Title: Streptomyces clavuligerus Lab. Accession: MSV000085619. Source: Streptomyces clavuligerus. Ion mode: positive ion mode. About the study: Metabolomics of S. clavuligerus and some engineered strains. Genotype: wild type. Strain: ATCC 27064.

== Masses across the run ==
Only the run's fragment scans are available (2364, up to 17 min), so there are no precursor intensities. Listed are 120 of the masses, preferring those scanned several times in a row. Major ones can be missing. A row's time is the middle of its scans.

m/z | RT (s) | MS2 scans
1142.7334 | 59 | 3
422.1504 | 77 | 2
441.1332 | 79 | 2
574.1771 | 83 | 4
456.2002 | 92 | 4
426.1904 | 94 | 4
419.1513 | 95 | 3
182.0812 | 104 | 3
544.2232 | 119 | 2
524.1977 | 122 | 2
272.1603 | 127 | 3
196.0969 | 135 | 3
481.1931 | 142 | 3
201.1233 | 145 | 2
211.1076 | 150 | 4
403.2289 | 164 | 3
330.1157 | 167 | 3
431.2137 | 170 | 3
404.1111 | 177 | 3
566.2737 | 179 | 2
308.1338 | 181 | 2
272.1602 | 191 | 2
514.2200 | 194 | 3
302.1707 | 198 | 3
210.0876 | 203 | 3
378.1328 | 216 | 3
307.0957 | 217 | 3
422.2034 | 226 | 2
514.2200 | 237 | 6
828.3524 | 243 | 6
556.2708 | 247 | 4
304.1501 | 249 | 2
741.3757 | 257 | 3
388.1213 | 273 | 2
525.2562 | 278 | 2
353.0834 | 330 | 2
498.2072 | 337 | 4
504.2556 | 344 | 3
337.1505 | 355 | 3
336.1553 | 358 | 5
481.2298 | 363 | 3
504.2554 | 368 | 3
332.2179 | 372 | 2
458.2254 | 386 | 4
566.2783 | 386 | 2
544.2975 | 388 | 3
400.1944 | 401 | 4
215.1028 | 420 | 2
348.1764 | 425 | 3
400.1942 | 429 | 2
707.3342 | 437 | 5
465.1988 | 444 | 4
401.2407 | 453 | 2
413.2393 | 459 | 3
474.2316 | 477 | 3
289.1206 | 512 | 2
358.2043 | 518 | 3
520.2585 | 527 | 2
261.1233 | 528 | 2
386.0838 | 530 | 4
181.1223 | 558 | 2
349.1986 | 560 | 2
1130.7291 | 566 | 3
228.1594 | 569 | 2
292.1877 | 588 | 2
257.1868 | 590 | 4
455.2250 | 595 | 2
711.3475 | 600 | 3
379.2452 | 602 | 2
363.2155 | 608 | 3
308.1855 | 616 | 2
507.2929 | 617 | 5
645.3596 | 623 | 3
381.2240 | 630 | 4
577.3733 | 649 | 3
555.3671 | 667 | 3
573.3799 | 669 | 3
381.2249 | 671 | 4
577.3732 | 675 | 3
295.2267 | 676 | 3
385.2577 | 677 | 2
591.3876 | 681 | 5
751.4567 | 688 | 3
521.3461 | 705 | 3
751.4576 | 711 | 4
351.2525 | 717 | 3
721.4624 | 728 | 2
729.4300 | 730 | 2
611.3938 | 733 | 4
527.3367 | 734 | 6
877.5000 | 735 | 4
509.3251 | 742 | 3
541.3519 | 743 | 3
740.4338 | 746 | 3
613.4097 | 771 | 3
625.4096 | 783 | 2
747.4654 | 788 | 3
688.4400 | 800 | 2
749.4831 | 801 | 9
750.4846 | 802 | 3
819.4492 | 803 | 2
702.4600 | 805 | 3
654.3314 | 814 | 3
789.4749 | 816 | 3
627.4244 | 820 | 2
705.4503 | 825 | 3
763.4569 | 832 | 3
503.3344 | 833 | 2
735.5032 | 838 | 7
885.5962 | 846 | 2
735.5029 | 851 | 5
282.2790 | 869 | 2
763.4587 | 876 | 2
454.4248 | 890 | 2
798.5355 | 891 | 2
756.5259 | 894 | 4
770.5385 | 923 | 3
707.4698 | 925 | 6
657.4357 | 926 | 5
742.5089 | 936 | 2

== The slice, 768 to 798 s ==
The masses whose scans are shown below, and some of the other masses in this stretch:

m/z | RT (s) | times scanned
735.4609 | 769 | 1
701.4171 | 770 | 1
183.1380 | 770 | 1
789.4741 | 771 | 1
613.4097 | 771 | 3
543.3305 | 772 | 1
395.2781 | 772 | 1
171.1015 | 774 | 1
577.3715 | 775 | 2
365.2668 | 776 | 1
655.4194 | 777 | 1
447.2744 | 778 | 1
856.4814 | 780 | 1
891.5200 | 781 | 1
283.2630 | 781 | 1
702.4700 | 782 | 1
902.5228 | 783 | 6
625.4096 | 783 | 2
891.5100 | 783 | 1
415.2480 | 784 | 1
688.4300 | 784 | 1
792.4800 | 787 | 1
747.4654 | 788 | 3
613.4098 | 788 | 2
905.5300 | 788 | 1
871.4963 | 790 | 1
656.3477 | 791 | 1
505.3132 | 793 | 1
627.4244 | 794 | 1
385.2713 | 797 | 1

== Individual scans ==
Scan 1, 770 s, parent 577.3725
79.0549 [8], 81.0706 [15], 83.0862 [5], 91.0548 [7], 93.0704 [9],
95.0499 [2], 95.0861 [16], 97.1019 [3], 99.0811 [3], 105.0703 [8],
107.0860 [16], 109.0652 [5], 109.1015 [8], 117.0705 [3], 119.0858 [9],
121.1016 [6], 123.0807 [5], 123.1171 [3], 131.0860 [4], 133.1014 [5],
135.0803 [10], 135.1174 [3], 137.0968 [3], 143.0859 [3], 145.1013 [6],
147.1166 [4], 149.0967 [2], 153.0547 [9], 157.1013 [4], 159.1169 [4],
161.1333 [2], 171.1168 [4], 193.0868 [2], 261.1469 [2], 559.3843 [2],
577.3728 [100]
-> Small ions: 171.1168 C13H15+, 159.1169 C12H15+, 157.1013 C12H13+, 153.0547 C8H9O3+, 149.0967 C10H13O+, 147.1166 C11H15+, 145.1013 C11H13+, 143.0859 C11H11+, 135.1174 C10H15+, 135.0803 C9H11O+, 133.1014 C10H13+, 131.0860 C10H11+, 123.1171 C9H15+, 123.0807 C8H11O+, 121.1016 C9H13+, 119.0858 C9H11+, 109.1015 C8H13+, 109.0652 C7H9O+, 107.0860 C8H11+, 105.0703 C8H9+, 95.0861 C7H11+, 93.0704 C7H9+, 91.0548 C7H7+. Commonly read as 91.0548 (benzyl or tropylium), though other structures fit. No confident formula. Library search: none.

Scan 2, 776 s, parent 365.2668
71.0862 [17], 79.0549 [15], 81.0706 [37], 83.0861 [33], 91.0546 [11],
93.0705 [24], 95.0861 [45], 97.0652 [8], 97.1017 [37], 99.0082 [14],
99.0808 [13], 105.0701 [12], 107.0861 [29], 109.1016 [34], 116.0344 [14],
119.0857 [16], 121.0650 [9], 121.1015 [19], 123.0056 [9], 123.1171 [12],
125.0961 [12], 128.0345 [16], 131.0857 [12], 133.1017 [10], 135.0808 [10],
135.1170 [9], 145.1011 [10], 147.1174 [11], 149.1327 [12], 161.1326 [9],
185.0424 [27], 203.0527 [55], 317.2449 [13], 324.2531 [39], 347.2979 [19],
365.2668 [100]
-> Small ions: 161.1326 C12H17+, 149.1327 C11H17+, 147.1174 C11H15+, 145.1011 C11H13+, 135.1170 C10H15+, 135.0808 C9H11O+, 133.1017 C10H13+, 131.0857 C10H11+, 128.0345 C5H6NO3+, 125.0961 C8H13O+, 123.1171 C9H15+, 121.1015 C9H13+, 121.0650 C8H9O+, 119.0857 C9H11+, 116.0344 C4H6NO3+, 109.1016 C8H13+, 107.0861 C8H11+, 105.0701 C8H9+, 99.0808 C6H11O+, 99.0082 C4H3O3+, 97.1017 C7H13+, 97.0652 C6H9O+, 95.0861 C7H11+, 91.0546 C7H7+. Commonly read as 91.0546 (benzyl or tropylium), though other structures fit. No confident formula. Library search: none.

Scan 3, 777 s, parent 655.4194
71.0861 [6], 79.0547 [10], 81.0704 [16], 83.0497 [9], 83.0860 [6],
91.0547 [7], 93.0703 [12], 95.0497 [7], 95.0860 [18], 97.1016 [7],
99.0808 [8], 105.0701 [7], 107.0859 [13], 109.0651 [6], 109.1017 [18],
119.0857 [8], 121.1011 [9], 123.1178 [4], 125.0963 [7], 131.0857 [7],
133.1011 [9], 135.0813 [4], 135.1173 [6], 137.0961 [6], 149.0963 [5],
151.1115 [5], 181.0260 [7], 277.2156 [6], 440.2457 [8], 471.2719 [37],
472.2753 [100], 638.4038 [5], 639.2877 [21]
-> Small ions: 149.0963 C10H13O+, 137.0961 C9H13O+, 135.1173 C10H15+, 133.1011 C10H13+, 131.0857 C10H11+, 125.0963 C8H13O+, 121.1011 C9H13+, 119.0857 C9H11+, 109.1017 C8H13+, 109.0651 C7H9O+, 107.0859 C8H11+, 105.0701 C8H9+, 99.0808 C6H11O+, 97.1016 C7H13+, 95.0860 C7H11+, 95.0497 C6H7O+, 93.0703 C7H9+, 91.0547 C7H7+, 83.0860 C6H11+, 81.0704 C6H9+, 79.0547 C6H7+, 71.0861 C5H11+. No confident formula. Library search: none.

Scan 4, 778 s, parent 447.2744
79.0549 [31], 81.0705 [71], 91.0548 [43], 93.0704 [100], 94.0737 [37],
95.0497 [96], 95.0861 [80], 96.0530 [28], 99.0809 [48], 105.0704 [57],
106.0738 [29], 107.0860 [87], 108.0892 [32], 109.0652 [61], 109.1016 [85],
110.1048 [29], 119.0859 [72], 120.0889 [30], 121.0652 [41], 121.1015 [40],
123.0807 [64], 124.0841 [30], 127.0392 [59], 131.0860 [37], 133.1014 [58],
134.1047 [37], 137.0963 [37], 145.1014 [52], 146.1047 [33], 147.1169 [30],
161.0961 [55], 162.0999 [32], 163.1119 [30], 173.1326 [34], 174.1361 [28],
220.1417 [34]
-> Tentative composition C26H39O6+. Confidence 0.86.
Annotated peaks:
  79.0549 C6H7+
  81.0705 C6H9+
  91.0548 C7H7+
  93.0704 C7H9+
  95.0497 C6H7O+
  95.0861 C7H11+
  99.0809 C6H11O+
  105.0704 C8H9+
  107.0860 C8H11+
  109.0652 C7H9O+
  109.1016 C8H13+
  119.0859 C9H11+
  121.0652 C8H9O+
  121.1015 C9H13+
  123.0807 C8H11O+
  127.0392 C6H7O3+
  131.0860 C10H11+
  133.1014 C10H13+
  137.0963 C9H13O+
  145.1014 C11H13+
  147.1169 C11H15+
  161.0961 C11H13O+
  163.1119 C11H15O+
  173.1326 C13H17+

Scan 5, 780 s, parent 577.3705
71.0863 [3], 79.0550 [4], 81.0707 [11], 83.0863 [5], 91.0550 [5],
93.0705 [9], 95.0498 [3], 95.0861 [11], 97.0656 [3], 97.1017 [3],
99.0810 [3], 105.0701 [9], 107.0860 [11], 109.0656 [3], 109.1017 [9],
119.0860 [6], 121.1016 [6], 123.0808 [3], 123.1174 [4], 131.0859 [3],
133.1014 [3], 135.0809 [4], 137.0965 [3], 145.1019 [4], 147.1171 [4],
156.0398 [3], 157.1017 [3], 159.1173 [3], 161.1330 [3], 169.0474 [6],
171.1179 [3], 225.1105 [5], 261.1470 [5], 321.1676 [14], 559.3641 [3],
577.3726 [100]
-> Small ions: 161.1330 C12H17+, 159.1173 C12H15+, 157.1017 C12H13+, 147.1171 C11H15+, 137.0965 C9H13O+, 135.0809 C9H11O+, 133.1014 C10H13+, 131.0859 C10H11+, 123.1174 C9H15+, 123.0808 C8H11O+, 121.1016 C9H13+, 119.0860 C9H11+, 109.1017 C8H13+, 107.0860 C8H11+, 105.0701 C8H9+, 99.0810 C6H11O+, 97.1017 C7H13+, 93.0705 C7H9+. No confident formula. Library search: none.

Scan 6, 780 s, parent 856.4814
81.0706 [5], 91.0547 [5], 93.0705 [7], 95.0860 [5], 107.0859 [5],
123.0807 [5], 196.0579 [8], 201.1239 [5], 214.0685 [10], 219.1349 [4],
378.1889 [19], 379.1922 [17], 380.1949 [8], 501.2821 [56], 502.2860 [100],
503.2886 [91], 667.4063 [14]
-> Tentative composition C45H71NNaO13+. Confidence 0.64.
Annotated peaks:
  81.0706 C6H9+
  91.0547 C7H7+
  93.0705 C7H9+
  95.0860 C7H11+
  107.0859 C8H11+
  123.0807 C8H11O+
  196.0579 C7H11NNaO4+
  214.0685 C7H13NNaO5+
  219.1349 C12H20NaO2+
  378.1889 C18H29NNaO6+
  501.2821 C27H42NaO7+
  502.2860 C21H44NO12+
  503.2886 C28H41NO7+•
  667.4063 C36H59O11+
Possible structures for C45H71NO13 [M+Na]+ (probability):
  CC=CC1OC(O)(C(C)C(O)C(C)C2OC(=O)C(OC)=CC(C)=CC(C)C(O)C(CC)C=C(C)CC(C)=CC=CC2O)CC(OC2CC(O)C(OC(N)=O)C(C)O2)C1C (in silico) (7%)
  CC=CC1OC(O)(C(C)C(O)C(C)C2OC(=O)C(OC)=CC(C)=CC(C)C(O)C(C)C=C(C)CC(C)=CC=CC2OC)CC(OC2CC(O)C(OC(N)=O)C(C)O2)C1C (in silico) (5%)
  none of these (88%)

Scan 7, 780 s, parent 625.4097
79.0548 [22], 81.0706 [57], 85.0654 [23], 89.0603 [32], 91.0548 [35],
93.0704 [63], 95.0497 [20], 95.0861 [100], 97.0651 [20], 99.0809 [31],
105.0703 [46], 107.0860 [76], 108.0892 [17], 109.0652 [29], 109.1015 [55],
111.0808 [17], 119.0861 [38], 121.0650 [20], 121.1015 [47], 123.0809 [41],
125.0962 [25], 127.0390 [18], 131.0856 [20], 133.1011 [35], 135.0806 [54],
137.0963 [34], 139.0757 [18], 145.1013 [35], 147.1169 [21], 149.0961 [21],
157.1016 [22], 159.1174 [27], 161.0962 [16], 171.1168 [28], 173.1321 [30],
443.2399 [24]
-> Small ions: 171.1168 C13H15+, 159.1174 C12H15+, 157.1016 C12H13+, 149.0961 C10H13O+, 147.1169 C11H15+, 145.1013 C11H13+, 139.0757 C8H11O2+, 137.0963 C9H13O+, 135.0806 C9H11O+, 133.1011 C10H13+, 131.0856 C10H11+, 127.0390 C6H7O3+, 125.0962 C8H13O+, 123.0809 C8H11O+, 121.1015 C9H13+, 121.0650 C8H9O+, 119.0861 C9H11+, 111.0808 C7H11O+, 109.1015 C8H13+, 109.0652 C7H9O+, 107.0860 C8H11+, 105.0703 C8H9+, 99.0809 C6H11O+, 97.0651 C6H9O+, 95.0861 C7H11+, 95.0497 C6H7O+, 93.0704 C7H9+, 85.0654 C5H9O+. No confident formula. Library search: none.

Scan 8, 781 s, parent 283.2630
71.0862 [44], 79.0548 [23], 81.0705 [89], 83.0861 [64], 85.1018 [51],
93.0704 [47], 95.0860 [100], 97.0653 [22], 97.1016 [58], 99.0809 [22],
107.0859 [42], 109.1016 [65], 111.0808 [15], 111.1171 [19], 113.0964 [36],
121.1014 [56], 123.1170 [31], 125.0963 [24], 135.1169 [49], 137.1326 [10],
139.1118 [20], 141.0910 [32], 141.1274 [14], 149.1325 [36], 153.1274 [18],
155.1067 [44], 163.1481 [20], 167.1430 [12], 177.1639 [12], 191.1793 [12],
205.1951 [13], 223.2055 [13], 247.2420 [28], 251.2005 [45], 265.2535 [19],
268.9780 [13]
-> Likely formula C18H34O2 ([M+H]+, ion C18H35O2+). Confidence 0.84. Likely class: Fatty Acyls.
Annotated peaks:
  71.0862 C5H11+
  79.0548 C6H7+
  81.0705 C6H9+
  83.0861 C6H11+
  85.1018 C6H13+
  93.0704 C7H9+
  95.0860 C7H11+
  97.0653 C6H9O+
  97.1016 C7H13+
  99.0809 C6H11O+
  107.0859 C8H11+
  109.1016 C8H13+
  111.0808 C7H11O+
  111.1171 C8H15+
  113.0964 C7H13O+
  121.1014 C9H13+
  123.1170 C9H15+
  125.0963 C8H13O+
  135.1169 C10H15+
  137.1326 C10H17+
  139.1118 C9H15O+
  141.0910 C8H13O2+
  141.1274 C9H17O+
  149.1325 C11H17+
  153.1274 C10H17O+
  155.1067 C9H15O2+
  167.1430 C11H19O+
  205.1951 C15H25+
  223.2055 C15H27O+ (C3H8O lost)
  247.2420 C18H31+ (2 H2O lost)
  265.2535 C18H33O+ (H2O lost)

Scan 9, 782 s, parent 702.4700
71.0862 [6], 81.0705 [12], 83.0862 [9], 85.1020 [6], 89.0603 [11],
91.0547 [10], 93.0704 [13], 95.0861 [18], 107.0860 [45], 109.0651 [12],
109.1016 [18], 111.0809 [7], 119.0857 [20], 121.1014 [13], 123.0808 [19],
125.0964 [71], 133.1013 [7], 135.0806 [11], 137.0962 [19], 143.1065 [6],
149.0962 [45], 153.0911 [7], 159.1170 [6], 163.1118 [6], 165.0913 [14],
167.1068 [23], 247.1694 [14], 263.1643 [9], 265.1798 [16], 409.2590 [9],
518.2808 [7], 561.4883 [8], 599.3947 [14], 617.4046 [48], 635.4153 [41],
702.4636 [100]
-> Small ions: 167.1068 C10H15O2+, 165.0913 C10H13O2+, 163.1118 C11H15O+, 159.1170 C12H15+, 153.0911 C9H13O2+, 149.0962 C10H13O+, 143.1065 C8H15O2+, 137.0962 C9H13O+, 135.0806 C9H11O+, 133.1013 C10H13+, 125.0964 C8H13O+, 123.0808 C8H11O+, 121.1014 C9H13+, 119.0857 C9H11+, 111.0809 C7H11O+, 109.1016 C8H13+, 109.0651 C7H9O+, 107.0860 C8H11+, 95.0861 C7H11+, 93.0704 C7H9+, 91.0547 C7H7+, 89.0603 C4H9O2+. Commonly read as 89.0603 (polyethylene glycol unit), though other structures fit. Candidate ion formulas, none certain: C37H69NO9P+, score 0.44. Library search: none.

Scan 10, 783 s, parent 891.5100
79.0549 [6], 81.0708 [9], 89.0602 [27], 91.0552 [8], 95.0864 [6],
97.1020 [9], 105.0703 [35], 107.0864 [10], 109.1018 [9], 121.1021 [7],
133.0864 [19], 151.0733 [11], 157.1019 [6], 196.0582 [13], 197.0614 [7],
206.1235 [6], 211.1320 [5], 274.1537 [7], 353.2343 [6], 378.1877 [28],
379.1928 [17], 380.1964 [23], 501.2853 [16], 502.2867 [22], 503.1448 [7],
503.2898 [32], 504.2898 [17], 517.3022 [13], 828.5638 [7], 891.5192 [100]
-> Small ions: 133.0864 C6H13O3+, 105.0703 C8H9+, 89.0602 C4H9O2+. Commonly read as 133.0864 (polyethylene glycol unit), 89.0602 (polyethylene glycol unit), though other structures fit. No confident formula. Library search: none.

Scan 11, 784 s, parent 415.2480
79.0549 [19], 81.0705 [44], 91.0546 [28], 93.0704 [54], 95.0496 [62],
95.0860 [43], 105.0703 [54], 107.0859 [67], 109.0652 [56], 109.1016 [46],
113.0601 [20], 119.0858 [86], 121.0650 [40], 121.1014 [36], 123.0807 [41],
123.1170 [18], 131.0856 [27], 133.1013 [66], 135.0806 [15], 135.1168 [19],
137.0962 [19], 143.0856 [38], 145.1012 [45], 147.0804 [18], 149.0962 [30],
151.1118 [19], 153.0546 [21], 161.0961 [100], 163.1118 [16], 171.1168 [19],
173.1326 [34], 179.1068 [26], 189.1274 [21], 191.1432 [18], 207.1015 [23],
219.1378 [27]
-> Ion formula C25H35O5+; adduct and structure open. Confidence 0.98.
Annotated peaks:
  79.0549 C6H7+
  81.0705 C6H9+
  91.0546 C7H7+
  93.0704 C7H9+
  95.0496 C6H7O+
  95.0860 C7H11+
  105.0703 C8H9+
  107.0859 C8H11+
  109.0652 C7H9O+
  109.1016 C8H13+
  113.0601 C6H9O2+
  119.0858 C9H11+
  121.0650 C8H9O+
  121.1014 C9H13+
  123.0807 C8H11O+
  123.1170 C9H15+
  131.0856 C10H11+
  133.1013 C10H13+
  135.0806 C9H11O+
  135.1168 C10H15+
  137.0962 C9H13O+
  143.0856 C11H11+
  145.1012 C11H13+
  147.0804 C10H11O+
  149.0962 C10H13O+
  151.1118 C10H15O+
  153.0546 C8H9O3+
  161.0961 C11H13O+
  163.1118 C11H15O+
  171.1168 C13H15+
  173.1326 C13H17+
  179.1068 C11H15O2+
  189.1274 C13H17O+
  191.1432 C13H19O+
  207.1015 C12H15O3+
  219.1378 C14H19O2+

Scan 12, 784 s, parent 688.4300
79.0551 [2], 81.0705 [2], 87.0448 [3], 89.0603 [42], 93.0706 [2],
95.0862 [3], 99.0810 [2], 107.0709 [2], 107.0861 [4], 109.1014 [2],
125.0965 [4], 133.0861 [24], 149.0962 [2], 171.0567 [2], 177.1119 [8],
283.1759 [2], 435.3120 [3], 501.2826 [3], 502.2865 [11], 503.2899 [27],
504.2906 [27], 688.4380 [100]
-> Small ions: 149.0962 C10H13O+, 133.0861 C6H13O3+, 125.0965 C8H13O+, 109.1014 C8H13+, 107.0861 C8H11+. Commonly read as 133.0861 (polyethylene glycol unit), though other structures fit. No confident formula. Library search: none.

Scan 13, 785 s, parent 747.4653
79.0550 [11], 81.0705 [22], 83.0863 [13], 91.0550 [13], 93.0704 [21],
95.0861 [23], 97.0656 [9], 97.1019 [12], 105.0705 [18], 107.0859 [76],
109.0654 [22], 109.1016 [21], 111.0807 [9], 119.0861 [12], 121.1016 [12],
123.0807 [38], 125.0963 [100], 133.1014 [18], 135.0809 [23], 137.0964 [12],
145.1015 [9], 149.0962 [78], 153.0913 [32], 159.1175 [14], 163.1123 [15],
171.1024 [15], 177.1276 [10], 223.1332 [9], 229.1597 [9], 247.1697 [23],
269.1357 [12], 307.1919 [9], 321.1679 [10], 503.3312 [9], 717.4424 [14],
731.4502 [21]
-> Small ions: 163.1123 C11H15O+, 159.1175 C12H15+, 153.0913 C9H13O2+, 149.0962 C10H13O+, 145.1015 C11H13+, 137.0964 C9H13O+, 135.0809 C9H11O+, 133.1014 C10H13+, 125.0963 C8H13O+, 123.0807 C8H11O+, 121.1016 C9H13+, 119.0861 C9H11+, 111.0807 C7H11O+, 109.1016 C8H13+, 109.0654 C7H9O+, 107.0859 C8H11+, 95.0861 C7H11+, 93.0704 C7H9+. Candidate ion formulas, none certain: C40H68NaO11+, score 0.24. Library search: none.

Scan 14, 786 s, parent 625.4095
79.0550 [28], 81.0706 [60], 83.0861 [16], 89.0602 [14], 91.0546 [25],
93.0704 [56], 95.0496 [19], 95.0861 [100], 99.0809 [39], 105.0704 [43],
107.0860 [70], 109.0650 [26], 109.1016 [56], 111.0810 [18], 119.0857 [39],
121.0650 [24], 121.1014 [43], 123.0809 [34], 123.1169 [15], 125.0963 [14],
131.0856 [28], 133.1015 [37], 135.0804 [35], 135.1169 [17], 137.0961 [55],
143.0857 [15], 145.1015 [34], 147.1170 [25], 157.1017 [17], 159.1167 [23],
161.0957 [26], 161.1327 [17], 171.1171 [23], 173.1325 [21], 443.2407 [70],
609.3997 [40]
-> Small ions: 173.1325 C13H17+, 171.1171 C13H15+, 161.1327 C12H17+, 159.1167 C12H15+, 157.1017 C12H13+, 147.1170 C11H15+, 145.1015 C11H13+, 143.0857 C11H11+, 137.0961 C9H13O+, 135.1169 C10H15+, 135.0804 C9H11O+, 133.1015 C10H13+, 131.0856 C10H11+, 125.0963 C8H13O+, 123.1169 C9H15+, 123.0809 C8H11O+, 121.1014 C9H13+, 121.0650 C8H9O+, 119.0857 C9H11+, 111.0810 C7H11O+, 109.1016 C8H13+, 109.0650 C7H9O+, 107.0860 C8H11+, 105.0704 C8H9+, 99.0809 C6H11O+, 95.0861 C7H11+, 95.0496 C6H7O+, 93.0704 C7H9+, 91.0546 C7H7+, 89.0602 C4H9O2+. Commonly read as 91.0546 (benzyl or tropylium), though other structures fit. No confident formula. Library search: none.

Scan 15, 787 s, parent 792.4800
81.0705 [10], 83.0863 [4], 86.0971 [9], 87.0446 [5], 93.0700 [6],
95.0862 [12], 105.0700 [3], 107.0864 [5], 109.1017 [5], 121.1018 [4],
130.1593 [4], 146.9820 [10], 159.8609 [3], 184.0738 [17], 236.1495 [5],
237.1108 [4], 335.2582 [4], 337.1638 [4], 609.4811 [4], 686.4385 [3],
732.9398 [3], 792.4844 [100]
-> Small ions: 130.1593 C8H20N+, 121.1018 C9H13+, 109.1017 C8H13+, 105.0700 C8H9+, 93.0700 C7H9+, 87.0446 C4H7O2+. No confident formula. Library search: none.

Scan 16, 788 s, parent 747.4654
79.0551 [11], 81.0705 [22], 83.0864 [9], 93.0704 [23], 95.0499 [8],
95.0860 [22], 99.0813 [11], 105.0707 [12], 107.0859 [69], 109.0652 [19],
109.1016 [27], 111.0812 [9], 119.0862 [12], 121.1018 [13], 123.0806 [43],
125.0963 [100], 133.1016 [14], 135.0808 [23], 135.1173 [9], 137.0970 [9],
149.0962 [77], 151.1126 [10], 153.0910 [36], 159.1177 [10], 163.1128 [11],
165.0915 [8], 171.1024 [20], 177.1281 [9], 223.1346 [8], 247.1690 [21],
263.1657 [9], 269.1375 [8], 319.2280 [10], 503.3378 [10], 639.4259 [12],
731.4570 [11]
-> Small ions: 165.0915 C10H13O2+, 149.0962 C10H13O+, 135.1173 C10H15+, 135.0808 C9H11O+, 133.1016 C10H13+, 125.0963 C8H13O+, 123.0806 C8H11O+, 121.1018 C9H13+, 109.1016 C8H13+, 109.0652 C7H9O+, 107.0859 C8H11+, 95.0860 C7H11+, 93.0704 C7H9+. No confident formula. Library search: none.

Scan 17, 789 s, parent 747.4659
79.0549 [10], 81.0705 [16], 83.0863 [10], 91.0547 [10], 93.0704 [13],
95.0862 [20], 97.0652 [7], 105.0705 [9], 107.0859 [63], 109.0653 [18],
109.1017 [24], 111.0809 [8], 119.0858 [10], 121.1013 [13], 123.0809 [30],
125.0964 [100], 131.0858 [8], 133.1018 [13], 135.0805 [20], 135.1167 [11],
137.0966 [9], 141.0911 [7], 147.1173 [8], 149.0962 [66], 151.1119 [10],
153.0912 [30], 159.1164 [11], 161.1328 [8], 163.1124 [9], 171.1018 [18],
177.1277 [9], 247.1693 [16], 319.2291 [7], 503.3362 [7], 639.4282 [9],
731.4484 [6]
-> Small ions: 171.1018 C9H15O3+, 163.1124 C11H15O+, 161.1328 C12H17+, 153.0912 C9H13O2+, 151.1119 C10H15O+, 149.0962 C10H13O+, 147.1173 C11H15+, 141.0911 C8H13O2+, 137.0966 C9H13O+, 135.1167 C10H15+, 135.0805 C9H11O+, 133.1018 C10H13+, 131.0858 C10H11+, 125.0964 C8H13O+, 123.0809 C8H11O+, 121.1013 C9H13+, 119.0858 C9H11+, 111.0809 C7H11O+, 109.1017 C8H13+, 109.0653 C7H9O+, 107.0859 C8H11+, 97.0652 C6H9O+, 93.0704 C7H9+, 91.0547 C7H7+. Candidate ion formulas, none certain: C42H67O11+, score 0.11. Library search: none.

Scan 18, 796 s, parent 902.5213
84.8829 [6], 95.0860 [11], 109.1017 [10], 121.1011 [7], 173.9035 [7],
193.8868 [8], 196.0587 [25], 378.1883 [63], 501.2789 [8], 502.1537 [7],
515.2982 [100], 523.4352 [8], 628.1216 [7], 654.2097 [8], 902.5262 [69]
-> Likely formula C47H77NO14 ([M+Na]+, ion C47H77NNaO14+). Confidence 0.73.
Annotated peaks:
  95.0860 C7H11+
  109.1017 C8H13+
  121.1011 C9H13+
  196.0587 C7H11NNaO4+
  378.1883 C18H29NNaO6+
  502.1537 C19H29NNaO13+
  515.2982 C28H44NaO7+
  902.5262 C47H77NNaO14+ precursor

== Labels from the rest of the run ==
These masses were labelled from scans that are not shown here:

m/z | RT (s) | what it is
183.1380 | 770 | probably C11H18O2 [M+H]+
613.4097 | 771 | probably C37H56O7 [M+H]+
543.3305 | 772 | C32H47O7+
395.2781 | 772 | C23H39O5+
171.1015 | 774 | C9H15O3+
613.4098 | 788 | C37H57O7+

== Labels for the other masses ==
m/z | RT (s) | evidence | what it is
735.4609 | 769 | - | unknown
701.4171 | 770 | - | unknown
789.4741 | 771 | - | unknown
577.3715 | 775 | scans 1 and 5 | unknown
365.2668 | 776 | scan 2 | unknown
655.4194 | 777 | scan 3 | unknown
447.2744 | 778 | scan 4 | tentatively C26H39O6+
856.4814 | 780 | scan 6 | tentatively C45H71NNaO13+
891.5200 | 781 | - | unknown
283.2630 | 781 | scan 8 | probably C18H34O2 [M+H]+
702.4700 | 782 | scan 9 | unknown
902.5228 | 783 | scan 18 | probably C47H77NO14 [M+Na]+
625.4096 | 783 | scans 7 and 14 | unknown
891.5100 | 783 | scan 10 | unknown
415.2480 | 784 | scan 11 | C25H35O5+
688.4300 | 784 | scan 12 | unknown
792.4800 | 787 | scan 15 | unknown
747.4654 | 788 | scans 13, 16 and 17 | unknown
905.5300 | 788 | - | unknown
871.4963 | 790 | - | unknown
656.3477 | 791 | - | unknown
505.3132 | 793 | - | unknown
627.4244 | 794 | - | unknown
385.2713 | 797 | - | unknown